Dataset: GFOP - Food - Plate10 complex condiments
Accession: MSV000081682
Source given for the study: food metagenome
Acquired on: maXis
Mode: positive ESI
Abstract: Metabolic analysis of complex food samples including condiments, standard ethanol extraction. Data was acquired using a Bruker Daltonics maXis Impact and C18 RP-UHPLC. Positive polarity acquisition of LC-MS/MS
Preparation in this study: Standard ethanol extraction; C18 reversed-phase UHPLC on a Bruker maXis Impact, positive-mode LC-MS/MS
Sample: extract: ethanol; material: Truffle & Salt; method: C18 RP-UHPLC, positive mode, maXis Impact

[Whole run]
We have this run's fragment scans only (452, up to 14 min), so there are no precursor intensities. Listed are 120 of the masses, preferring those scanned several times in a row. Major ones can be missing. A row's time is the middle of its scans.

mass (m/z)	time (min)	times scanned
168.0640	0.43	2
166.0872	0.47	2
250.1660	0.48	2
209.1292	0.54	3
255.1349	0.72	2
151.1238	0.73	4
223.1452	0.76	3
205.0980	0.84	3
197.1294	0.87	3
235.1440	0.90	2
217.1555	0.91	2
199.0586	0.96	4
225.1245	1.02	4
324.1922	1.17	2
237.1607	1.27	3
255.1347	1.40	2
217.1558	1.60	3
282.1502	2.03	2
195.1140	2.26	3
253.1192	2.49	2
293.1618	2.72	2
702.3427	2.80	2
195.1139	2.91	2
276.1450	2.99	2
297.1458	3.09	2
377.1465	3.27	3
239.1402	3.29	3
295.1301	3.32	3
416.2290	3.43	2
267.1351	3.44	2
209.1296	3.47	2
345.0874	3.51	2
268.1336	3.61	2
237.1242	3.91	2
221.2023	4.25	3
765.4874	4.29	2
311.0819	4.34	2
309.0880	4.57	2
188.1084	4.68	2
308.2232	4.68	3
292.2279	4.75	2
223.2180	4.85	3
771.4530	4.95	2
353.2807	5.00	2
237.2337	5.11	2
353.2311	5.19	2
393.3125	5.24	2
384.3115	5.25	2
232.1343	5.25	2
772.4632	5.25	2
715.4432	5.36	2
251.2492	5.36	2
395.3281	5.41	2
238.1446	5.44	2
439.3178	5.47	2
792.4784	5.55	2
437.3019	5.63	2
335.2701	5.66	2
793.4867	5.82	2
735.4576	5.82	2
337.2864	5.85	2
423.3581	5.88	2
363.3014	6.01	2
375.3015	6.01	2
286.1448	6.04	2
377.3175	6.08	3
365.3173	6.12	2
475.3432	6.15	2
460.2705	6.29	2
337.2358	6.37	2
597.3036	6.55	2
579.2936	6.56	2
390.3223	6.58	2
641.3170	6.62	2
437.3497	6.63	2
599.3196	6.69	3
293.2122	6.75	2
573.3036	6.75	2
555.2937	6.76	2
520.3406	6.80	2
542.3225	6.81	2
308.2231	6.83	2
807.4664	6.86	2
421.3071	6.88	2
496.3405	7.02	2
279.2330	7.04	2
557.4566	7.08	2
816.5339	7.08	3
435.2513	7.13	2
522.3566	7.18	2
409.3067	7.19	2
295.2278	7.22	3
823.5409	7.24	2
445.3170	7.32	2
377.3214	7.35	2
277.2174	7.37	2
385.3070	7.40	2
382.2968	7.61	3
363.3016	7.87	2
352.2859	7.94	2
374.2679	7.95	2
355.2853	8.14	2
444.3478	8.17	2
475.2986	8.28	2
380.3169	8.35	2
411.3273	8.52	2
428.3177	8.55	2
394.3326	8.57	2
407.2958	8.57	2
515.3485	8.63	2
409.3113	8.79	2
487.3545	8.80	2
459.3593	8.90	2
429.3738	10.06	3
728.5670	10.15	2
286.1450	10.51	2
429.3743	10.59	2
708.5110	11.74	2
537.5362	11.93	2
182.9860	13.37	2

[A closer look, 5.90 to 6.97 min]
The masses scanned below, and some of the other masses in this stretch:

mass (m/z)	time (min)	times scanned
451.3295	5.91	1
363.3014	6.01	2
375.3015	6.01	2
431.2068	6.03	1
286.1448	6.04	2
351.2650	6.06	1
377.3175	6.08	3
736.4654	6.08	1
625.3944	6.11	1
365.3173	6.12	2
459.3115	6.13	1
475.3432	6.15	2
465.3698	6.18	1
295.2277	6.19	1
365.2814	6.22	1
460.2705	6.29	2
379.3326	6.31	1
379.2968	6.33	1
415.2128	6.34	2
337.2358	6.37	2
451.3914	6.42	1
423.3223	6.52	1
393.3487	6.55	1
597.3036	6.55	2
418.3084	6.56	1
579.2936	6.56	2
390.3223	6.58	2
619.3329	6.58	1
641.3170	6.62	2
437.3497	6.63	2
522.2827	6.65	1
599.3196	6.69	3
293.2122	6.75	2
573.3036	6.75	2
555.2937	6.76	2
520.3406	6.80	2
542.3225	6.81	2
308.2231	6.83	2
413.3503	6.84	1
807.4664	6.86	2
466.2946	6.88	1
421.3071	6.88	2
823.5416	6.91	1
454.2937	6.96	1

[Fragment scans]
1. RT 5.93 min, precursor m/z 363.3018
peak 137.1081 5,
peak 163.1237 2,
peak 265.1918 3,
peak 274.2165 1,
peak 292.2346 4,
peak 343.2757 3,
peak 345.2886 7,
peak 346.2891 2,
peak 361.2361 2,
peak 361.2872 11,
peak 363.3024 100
Ion formula probably C22H39N2O2+.

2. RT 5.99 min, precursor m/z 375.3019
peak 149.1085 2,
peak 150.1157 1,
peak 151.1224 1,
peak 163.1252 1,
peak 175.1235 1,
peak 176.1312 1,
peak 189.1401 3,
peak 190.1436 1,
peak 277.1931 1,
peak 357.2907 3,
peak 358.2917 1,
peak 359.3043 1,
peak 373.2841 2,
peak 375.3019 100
Ion formula probably C23H39N2O2+. (p = 0.70).
Peaks: m/z 149.1085 C9H13N2+; m/z 150.1157 C9H14N2+•; m/z 175.1235 C11H15N2+; m/z 176.1312 C11H16N2+•; m/z 189.1401 C12H17N2+; m/z 277.1931 C16H25N2O2+; m/z 357.2907 C23H37N2O+; m/z 375.3019 C23H39N2O2+ precursor

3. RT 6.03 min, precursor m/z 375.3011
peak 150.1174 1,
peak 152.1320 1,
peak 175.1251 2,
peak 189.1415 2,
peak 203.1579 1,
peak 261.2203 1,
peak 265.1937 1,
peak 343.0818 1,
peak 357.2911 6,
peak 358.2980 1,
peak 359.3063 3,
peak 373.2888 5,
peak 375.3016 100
Ion formula probably C23H39N2O2+.

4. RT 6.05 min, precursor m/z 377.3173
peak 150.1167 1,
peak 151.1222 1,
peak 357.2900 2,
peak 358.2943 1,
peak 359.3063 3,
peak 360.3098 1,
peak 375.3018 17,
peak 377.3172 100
Ion formula probably C23H41N2O2+.

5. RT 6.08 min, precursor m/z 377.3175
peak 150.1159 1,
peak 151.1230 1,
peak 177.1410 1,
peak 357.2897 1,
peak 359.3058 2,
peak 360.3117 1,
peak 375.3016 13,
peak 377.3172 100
Ion formula probably C23H41N2O2+.

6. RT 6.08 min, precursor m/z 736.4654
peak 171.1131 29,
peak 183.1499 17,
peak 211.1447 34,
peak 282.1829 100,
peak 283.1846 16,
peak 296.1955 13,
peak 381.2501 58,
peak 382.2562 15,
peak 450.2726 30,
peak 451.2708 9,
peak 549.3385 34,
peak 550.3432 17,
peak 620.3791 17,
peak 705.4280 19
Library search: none. No confident formula. Losses from the precursor: CH5N to 705.4280.

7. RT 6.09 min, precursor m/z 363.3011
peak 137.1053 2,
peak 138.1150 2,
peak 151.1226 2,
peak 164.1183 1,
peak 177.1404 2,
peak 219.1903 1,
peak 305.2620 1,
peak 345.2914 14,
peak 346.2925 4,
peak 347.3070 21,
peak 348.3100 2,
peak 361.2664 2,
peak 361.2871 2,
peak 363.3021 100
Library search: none. Candidate ion formulas, none certain: C22H39N2O2+ 0.95. The first would be C22H38N2O2 as [M+H]+. If C22H39N2O2+: assigned product ions: 345.2914 C22H37N2O+, 305.2620 C19H33N2O+, 177.1404 C11H17N2+. Losses from the precursor: H2O to 345.2914.

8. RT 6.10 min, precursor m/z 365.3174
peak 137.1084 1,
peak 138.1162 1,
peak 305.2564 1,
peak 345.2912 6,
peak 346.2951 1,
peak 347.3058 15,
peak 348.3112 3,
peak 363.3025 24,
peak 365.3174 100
Likely formula C22H40N2O2 ([M+H]+, ion C22H41N2O2+).

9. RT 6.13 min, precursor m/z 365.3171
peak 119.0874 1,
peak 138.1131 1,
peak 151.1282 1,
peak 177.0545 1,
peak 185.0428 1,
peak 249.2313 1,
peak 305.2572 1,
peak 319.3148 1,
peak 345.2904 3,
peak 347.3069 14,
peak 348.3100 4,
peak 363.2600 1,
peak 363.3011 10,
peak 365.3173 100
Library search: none. Candidate ion formulas, none certain: C22H41N2O2+ 0.88. The first would be C22H40N2O2 as [M+H]+. If C22H41N2O2+: fragment formulas: 347.3069 C22H39N2O+, 319.3148 C21H39N2+. Losses from the precursor: H2O to 347.3069.

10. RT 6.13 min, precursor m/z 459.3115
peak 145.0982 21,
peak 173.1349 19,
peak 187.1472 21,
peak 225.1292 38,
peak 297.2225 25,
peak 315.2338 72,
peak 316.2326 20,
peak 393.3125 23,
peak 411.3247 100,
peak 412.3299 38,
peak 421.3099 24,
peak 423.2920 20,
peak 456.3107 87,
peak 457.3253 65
The ion is C28H43O5+.

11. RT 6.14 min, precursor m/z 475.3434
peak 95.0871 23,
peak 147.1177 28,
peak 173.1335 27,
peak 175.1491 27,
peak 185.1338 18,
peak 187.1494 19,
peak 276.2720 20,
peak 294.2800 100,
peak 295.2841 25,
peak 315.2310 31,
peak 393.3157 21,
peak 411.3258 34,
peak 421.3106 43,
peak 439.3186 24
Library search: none. No confident formula. Low-mass fragments fit 173.1335 C13H17+, 147.1177 C11H15+, 95.0871 C7H11+.

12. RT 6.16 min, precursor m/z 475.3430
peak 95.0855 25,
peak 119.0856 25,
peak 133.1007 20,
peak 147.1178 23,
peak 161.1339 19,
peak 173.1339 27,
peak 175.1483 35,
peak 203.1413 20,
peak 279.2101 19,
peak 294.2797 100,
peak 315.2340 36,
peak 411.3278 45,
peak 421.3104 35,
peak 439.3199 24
Ion formula probably C29H47O5+. This spectrum alone may not be enough to confirm it. (p = 0.55).
Peaks: m/z 95.0855 C7H11+; m/z 119.0856 C9H11+; m/z 147.1178 C11H15+; m/z 161.1339 C12H17+; m/z 173.1339 C13H17+; m/z 175.1483 C13H19+; m/z 315.2340 C21H31O2+; m/z 411.3278 C28H43O2+; m/z 421.3104 C29H41O2+

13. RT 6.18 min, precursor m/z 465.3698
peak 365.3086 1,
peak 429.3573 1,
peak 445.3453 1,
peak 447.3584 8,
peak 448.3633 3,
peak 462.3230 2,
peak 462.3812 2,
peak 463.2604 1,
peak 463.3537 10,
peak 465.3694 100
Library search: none. Candidate ion formulas, none certain: C27H49N2O4+ 0.93. The first would be C27H48N2O4 as [M+H]+. If C27H49N2O4+: fragments: 447.3584 C27H47N2O3+, 365.3086 C23H41O3+.

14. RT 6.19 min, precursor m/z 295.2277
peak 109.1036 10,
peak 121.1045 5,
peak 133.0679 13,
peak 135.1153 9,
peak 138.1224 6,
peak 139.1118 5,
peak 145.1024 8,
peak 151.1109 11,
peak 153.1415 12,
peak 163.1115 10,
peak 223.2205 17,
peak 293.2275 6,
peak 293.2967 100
The ion is C18H31O3+. This scan alone may not settle the call. Some main peaks are unassigned, so the spectrum may be mixed.

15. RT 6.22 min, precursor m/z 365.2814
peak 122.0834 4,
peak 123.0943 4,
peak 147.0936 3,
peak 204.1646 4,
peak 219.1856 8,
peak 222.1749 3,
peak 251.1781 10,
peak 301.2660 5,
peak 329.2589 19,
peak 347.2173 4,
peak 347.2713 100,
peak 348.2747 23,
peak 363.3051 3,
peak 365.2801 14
The ion is C21H37N2O3+. (p = 0.93).
Peaks: m/z 251.1781 C14H23N2O2+; m/z 301.2660 C20H33N2+; m/z 329.2589 C21H33N2O+; m/z 347.2713 C21H35N2O2+; m/z 365.2801 C21H37N2O3+ precursor

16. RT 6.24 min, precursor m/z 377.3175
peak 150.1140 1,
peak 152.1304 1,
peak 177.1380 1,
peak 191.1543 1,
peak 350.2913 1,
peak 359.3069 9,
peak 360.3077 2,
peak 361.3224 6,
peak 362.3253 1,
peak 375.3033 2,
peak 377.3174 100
The ion is C23H41N2O2+.

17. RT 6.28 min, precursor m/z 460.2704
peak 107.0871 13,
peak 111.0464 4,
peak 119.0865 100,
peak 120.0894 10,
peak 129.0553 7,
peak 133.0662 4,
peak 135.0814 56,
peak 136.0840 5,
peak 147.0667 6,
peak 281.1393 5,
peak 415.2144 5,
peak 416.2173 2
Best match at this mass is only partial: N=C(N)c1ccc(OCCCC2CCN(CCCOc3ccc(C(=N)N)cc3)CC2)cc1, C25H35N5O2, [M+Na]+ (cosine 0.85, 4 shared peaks). No confident formula. Low-mass fragments fit 119.0865 C9H11+, 107.0871 C8H11+.

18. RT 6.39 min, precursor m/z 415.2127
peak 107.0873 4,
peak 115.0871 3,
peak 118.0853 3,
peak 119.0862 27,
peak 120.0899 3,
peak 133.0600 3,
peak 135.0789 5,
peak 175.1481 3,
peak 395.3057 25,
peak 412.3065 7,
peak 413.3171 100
Ion formula probably C24H31O6+. Some main peaks are unassigned, so the spectrum may be mixed.

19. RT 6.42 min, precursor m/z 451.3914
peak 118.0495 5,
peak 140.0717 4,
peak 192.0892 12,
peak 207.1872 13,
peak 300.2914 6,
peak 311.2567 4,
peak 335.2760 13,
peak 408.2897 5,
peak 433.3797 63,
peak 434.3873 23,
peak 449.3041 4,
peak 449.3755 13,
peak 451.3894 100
Ion formula probably C27H51N2O3+. (p = 0.65).
Peaks: m/z 140.0717 C7H10NO2+; m/z 207.1872 C13H23N2+; m/z 300.2914 C18H38NO2+; m/z 433.3797 C27H49N2O2+; m/z 434.3873 C27H50N2O2+•; m/z 451.3894 C27H51N2O3+ precursor
Ranked candidates for C27H50N2O3 [M+H]+: CCC(O)CN1C(C)(C)CC2(CC1(C)C)OC1(CCCCCCCCCCC1)N(C)C2=O 0.10; CCCCCCCCC1CC2(C1)OC1(CC(C)(C)N(C)C(C)(C)C1)C(=O)N2CC(O)CC 0.05; other 0.85

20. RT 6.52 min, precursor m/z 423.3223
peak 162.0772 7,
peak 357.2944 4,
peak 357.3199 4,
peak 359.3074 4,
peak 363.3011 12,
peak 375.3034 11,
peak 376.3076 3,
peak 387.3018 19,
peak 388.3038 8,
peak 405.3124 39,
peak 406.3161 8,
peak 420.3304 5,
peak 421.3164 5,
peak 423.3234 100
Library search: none. Candidate ion formulas, none certain: C24H43N2O4+ 0.91. The first would be C24H42N2O4 as [M+H]+. If C24H43N2O4+: fragments: 405.3124 C24H41N2O3+, 387.3018 C24H39N2O2+, 375.3034 C23H39N2O2+, 363.3011 C22H39N2O2+, 359.3074 C23H39N2O+, 357.2944 C23H37N2O+, 162.0772 C6H12NO4+. Losses from the precursor: H2O to 405.3124, 2 H2O to 387.3018, C2H4O2 to 363.3011.

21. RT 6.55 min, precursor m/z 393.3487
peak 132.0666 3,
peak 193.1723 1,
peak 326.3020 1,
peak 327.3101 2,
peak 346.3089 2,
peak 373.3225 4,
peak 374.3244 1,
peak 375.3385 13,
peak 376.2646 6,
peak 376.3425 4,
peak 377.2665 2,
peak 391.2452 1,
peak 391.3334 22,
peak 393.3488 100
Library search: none. Candidate ion formulas, none certain: C24H45N2O2+ 0.95. The first would be C24H44N2O2 as [M+H]+. If C24H45N2O2+: fragment formulas: 375.3385 C24H43N2O+, 193.1723 C12H21N2+. Losses from the precursor: H2O to 375.3385.

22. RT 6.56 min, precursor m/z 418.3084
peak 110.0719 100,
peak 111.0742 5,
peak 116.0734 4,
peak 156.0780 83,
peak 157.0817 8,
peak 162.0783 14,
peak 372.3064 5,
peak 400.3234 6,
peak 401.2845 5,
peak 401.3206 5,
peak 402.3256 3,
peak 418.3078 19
Likely formula C24H39N3O3 ([M+H]+, ion C24H40N3O3+). (p = 0.96). Class: Carboxylic acids and derivatives.
Peaks: m/z 110.0719 C5H8N3+; m/z 156.0780 C6H10N3O2+; m/z 401.2845 C24H37N2O3+; m/z 418.3078 C24H40N3O3+ precursor

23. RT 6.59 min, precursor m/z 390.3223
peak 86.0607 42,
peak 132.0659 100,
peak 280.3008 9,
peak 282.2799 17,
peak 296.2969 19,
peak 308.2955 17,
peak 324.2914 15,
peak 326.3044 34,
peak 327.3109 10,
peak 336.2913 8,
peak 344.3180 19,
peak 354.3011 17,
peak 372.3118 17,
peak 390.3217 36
Likely formula C21H43NO5 ([M+H]+, ion C21H44NO5+). (p = 0.97).
Peaks: m/z 86.0607 C4H8NO+; m/z 132.0659 C5H10NO3+; m/z 280.3008 C19H38N+; m/z 282.2799 C18H36NO+; m/z 296.2969 C19H38NO+; m/z 308.2955 C20H38NO+; m/z 324.2914 C20H38NO2+; m/z 336.2913 C21H38NO2+; m/z 344.3180 C20H42NO3+; m/z 354.3011 C21H40NO3+; m/z 372.3118 C21H42NO4+; m/z 390.3217 C21H44NO5+ precursor
Ranked candidates for C21H43NO5 [M+H]+: CCCCCCCCCCCCCCC(O)C(O)C(CO)NC(C)C(=O)O (in silico) 0.18; other 0.82

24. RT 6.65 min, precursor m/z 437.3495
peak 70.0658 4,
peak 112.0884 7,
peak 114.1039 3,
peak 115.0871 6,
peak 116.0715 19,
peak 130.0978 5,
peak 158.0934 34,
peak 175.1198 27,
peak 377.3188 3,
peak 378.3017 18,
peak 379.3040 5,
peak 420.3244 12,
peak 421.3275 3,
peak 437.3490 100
Tentatively the lipid FA 18:2 amide of arginine (C24H44N4O3, [M+H]+). (p = 0.50).
Peaks: m/z 70.0658 C4H8N+; m/z 112.0884 C5H10N3+; m/z 114.1039 C5H12N3+; m/z 115.0871 C5H11N2O+; m/z 116.0715 C5H10NO2+; m/z 130.0978 C5H12N3O+; m/z 158.0934 C6H12N3O2+; m/z 175.1198 C6H15N4O2+; m/z 377.3188 C23H41N2O2+; m/z 378.3017 C23H40NO3+; m/z 420.3244 C24H42N3O3+; m/z 437.3490 C24H45N4O3+ precursor

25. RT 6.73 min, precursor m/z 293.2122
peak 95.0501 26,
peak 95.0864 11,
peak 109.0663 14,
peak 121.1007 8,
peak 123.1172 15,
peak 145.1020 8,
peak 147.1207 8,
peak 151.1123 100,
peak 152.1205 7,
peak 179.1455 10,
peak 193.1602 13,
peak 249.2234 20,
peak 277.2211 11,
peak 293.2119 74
The ion is C18H29O3+. (p = 0.99).
Peaks: m/z 95.0501 C6H7O+; m/z 95.0864 C7H11+; m/z 109.0663 C7H9O+; m/z 123.1172 C9H15+; m/z 145.1020 C11H13+; m/z 151.1123 C10H15O+; m/z 193.1602 C13H21O+; m/z 249.2234 C17H29O+; m/z 293.2119 C18H29O3+ precursor

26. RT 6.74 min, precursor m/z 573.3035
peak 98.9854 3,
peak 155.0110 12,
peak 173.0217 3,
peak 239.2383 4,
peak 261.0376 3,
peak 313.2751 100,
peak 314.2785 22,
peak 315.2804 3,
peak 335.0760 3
Likely the lipid LPI 16:0 (C25H49O12P, [M+H]+). (p = 0.90).
Peaks: m/z 155.0110 C3H8O5P+; m/z 239.2383 C16H31O+; m/z 313.2751 C19H37O3+

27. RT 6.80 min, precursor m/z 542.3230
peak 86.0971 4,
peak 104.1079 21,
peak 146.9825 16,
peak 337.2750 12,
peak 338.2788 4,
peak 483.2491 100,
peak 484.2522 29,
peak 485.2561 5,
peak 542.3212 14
Likely formula C26H50NO7P ([M+Na]+, ion C26H50NNaO7P+). (p = 0.99).
Peaks: m/z 104.1079 C5H14NO+; m/z 146.9825 C2H5NaO4P+; m/z 483.2491 C23H41NaO7P+; m/z 542.3212 C26H50NNaO7P+ precursor

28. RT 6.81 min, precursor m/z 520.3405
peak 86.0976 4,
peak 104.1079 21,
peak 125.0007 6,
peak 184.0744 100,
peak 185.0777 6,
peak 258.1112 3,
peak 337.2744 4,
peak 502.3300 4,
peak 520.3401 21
Appears at about the same time as scan 27, and together they fit one molecule, C26H50NO7P, as [M+Na]+ there and [M+H]+ here. Lipid: LPC 18:2 (C26H50NO7P, [M+H]+).
Peaks: m/z 104.1079 C5H14NO+; m/z 125.0007 C2H6O4P+; m/z 184.0744 C5H15NO4P+; m/z 502.3300 C26H49NO6P+; m/z 520.3401 C26H51NO7P+ precursor

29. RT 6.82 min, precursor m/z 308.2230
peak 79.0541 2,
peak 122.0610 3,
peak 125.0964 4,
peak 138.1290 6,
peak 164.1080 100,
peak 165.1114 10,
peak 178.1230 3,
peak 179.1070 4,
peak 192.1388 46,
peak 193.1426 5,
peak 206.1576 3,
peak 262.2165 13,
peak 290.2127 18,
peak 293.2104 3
The ion is C18H30NO3+. (p = 1.00).
Peaks: m/z 138.1290 C9H16N+; m/z 164.1080 C10H14NO+; m/z 192.1388 C12H18NO+; m/z 290.2127 C18H28NO2+

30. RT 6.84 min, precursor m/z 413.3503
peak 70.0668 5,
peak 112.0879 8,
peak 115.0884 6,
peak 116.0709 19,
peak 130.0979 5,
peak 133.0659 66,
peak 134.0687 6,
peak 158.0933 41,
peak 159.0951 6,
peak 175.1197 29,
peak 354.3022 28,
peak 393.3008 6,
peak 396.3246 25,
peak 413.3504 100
C16:0 N-Acyl Arginine, CCCCCCCCCCCCCCCC(=O)NC(CCCN=C(N)N)C(=O)O or a close isomer (C22H44N4O3, [M+H]+). (p = 0.90). Class: Carboxylic acids and derivatives.
Peaks: m/z 112.0879 C5H10N3+; m/z 115.0884 C5H11N2O+; m/z 116.0709 C5H10NO2+; m/z 130.0979 C5H12N3O+; m/z 133.0659 C9H9O+; m/z 158.0933 C6H12N3O2+; m/z 175.1197 C6H15N4O2+; m/z 354.3022 C21H40NO3+; m/z 396.3246 C22H42N3O3+; m/z 413.3504 C22H45N4O3+ precursor
Ranked candidates for C22H44N4O3 [M+H]+: C16:0 N-Acyl Arginine, CCCCCCCCCCCCCCCC(=O)NC(CCCN=C(N)N)C(=O)O 0.38; other 0.62

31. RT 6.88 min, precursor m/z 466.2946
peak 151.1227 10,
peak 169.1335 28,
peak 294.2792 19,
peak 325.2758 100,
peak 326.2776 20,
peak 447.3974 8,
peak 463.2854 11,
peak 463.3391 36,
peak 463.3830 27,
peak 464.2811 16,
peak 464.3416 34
[M+H]+ of LPE 17:1, C22H44NO7P (rule-based lipid annotation).
Peaks: m/z 294.2792 C19H36NO+; m/z 325.2758 C20H37O3+

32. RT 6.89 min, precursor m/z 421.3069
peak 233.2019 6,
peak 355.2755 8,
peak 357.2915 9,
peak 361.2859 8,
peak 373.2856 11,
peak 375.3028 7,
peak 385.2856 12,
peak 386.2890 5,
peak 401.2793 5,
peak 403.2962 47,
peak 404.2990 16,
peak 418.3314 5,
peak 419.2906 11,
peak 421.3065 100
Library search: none. No confident formula. Losses from the precursor: H2O to 403.2962, 2 H2O to 385.2856, C2H4O2 to 361.2859, CH2O2 + H2O to 357.2915.

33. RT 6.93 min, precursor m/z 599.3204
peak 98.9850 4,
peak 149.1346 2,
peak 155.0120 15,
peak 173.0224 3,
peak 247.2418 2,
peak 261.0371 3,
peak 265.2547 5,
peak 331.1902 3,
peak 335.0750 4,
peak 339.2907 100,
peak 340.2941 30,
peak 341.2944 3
Likely formula C27H51O12P ([M+H]+, ion C27H52O12P+). (p = 0.99). Class: Glycerophospholipids.
Peaks: m/z 98.9850 H4O4P+; m/z 155.0120 C3H8O5P+; m/z 265.2547 C18H33O+; m/z 335.0750 C9H20O11P+; m/z 339.2907 C21H39O3+

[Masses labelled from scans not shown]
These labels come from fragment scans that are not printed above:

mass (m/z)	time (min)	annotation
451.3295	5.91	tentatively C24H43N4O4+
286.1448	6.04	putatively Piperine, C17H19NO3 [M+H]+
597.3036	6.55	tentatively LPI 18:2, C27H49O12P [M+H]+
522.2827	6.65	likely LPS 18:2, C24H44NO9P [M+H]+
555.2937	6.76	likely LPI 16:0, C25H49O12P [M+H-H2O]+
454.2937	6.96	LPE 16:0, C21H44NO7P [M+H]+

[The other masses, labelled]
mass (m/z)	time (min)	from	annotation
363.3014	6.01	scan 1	tentatively C22H39N2O2+
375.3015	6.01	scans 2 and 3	tentatively C23H39N2O2+
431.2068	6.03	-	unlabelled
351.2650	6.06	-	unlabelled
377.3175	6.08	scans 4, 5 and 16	tentatively C23H41N2O2+
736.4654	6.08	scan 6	unlabelled
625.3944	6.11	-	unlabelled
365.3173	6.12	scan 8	probably C22H40N2O2 [M+H]+
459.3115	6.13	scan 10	probably C28H43O5+
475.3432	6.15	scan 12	tentatively C29H47O5+
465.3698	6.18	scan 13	unlabelled
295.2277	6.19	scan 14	probably C18H31O3+ (the spectrum may be mixed)
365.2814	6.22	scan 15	C21H37N2O3+
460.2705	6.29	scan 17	unlabelled
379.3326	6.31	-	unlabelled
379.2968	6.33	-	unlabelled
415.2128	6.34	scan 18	tentatively C24H31O6+ (the spectrum may be mixed)
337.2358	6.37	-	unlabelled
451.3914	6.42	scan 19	tentatively C27H51N2O3+
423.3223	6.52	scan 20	unlabelled
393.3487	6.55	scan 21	unlabelled
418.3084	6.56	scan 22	probably C24H39N3O3 [M+H]+
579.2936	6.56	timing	probably [M+H-H2O]+ of the molecule that gives 597.3036 (tentatively LPI 18:2)
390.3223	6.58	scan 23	probably C21H43NO5 [M+H]+
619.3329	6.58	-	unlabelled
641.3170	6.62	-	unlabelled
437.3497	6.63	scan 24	tentatively FA 18:2 amide of arginine, C24H44N4O3 [M+H]+
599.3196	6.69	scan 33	probably C27H51O12P [M+H]+
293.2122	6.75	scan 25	C18H29O3+
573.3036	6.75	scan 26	likely LPI 16:0, C25H49O12P [M+H]+
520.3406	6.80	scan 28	LPC 18:2, C26H50NO7P [M+H]+
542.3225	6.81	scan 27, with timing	probably [M+Na]+ of the molecule that gives 520.3406 (LPC 18:2)
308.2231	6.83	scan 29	C18H30NO3+
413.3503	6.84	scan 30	C16:0 N-Acyl Arginine or an isomer, C22H44N4O3 [M+H]+
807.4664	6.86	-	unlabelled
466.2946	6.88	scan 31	LPE 17:1, C22H44NO7P [M+H]+
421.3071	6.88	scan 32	unlabelled
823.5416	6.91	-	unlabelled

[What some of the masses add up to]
- At 6.55 min, 2 masses probably come from one molecule, tentatively LPI 18:2 (C27H49O12P): 597.3036 [M+H]+ and 579.2936 [M+H-H2O]+.
- At 6.80 min, 2 masses probably come from one molecule, LPC 18:2 (C26H50NO7P): 520.3406 [M+H]+ and 542.3225 [M+Na]+.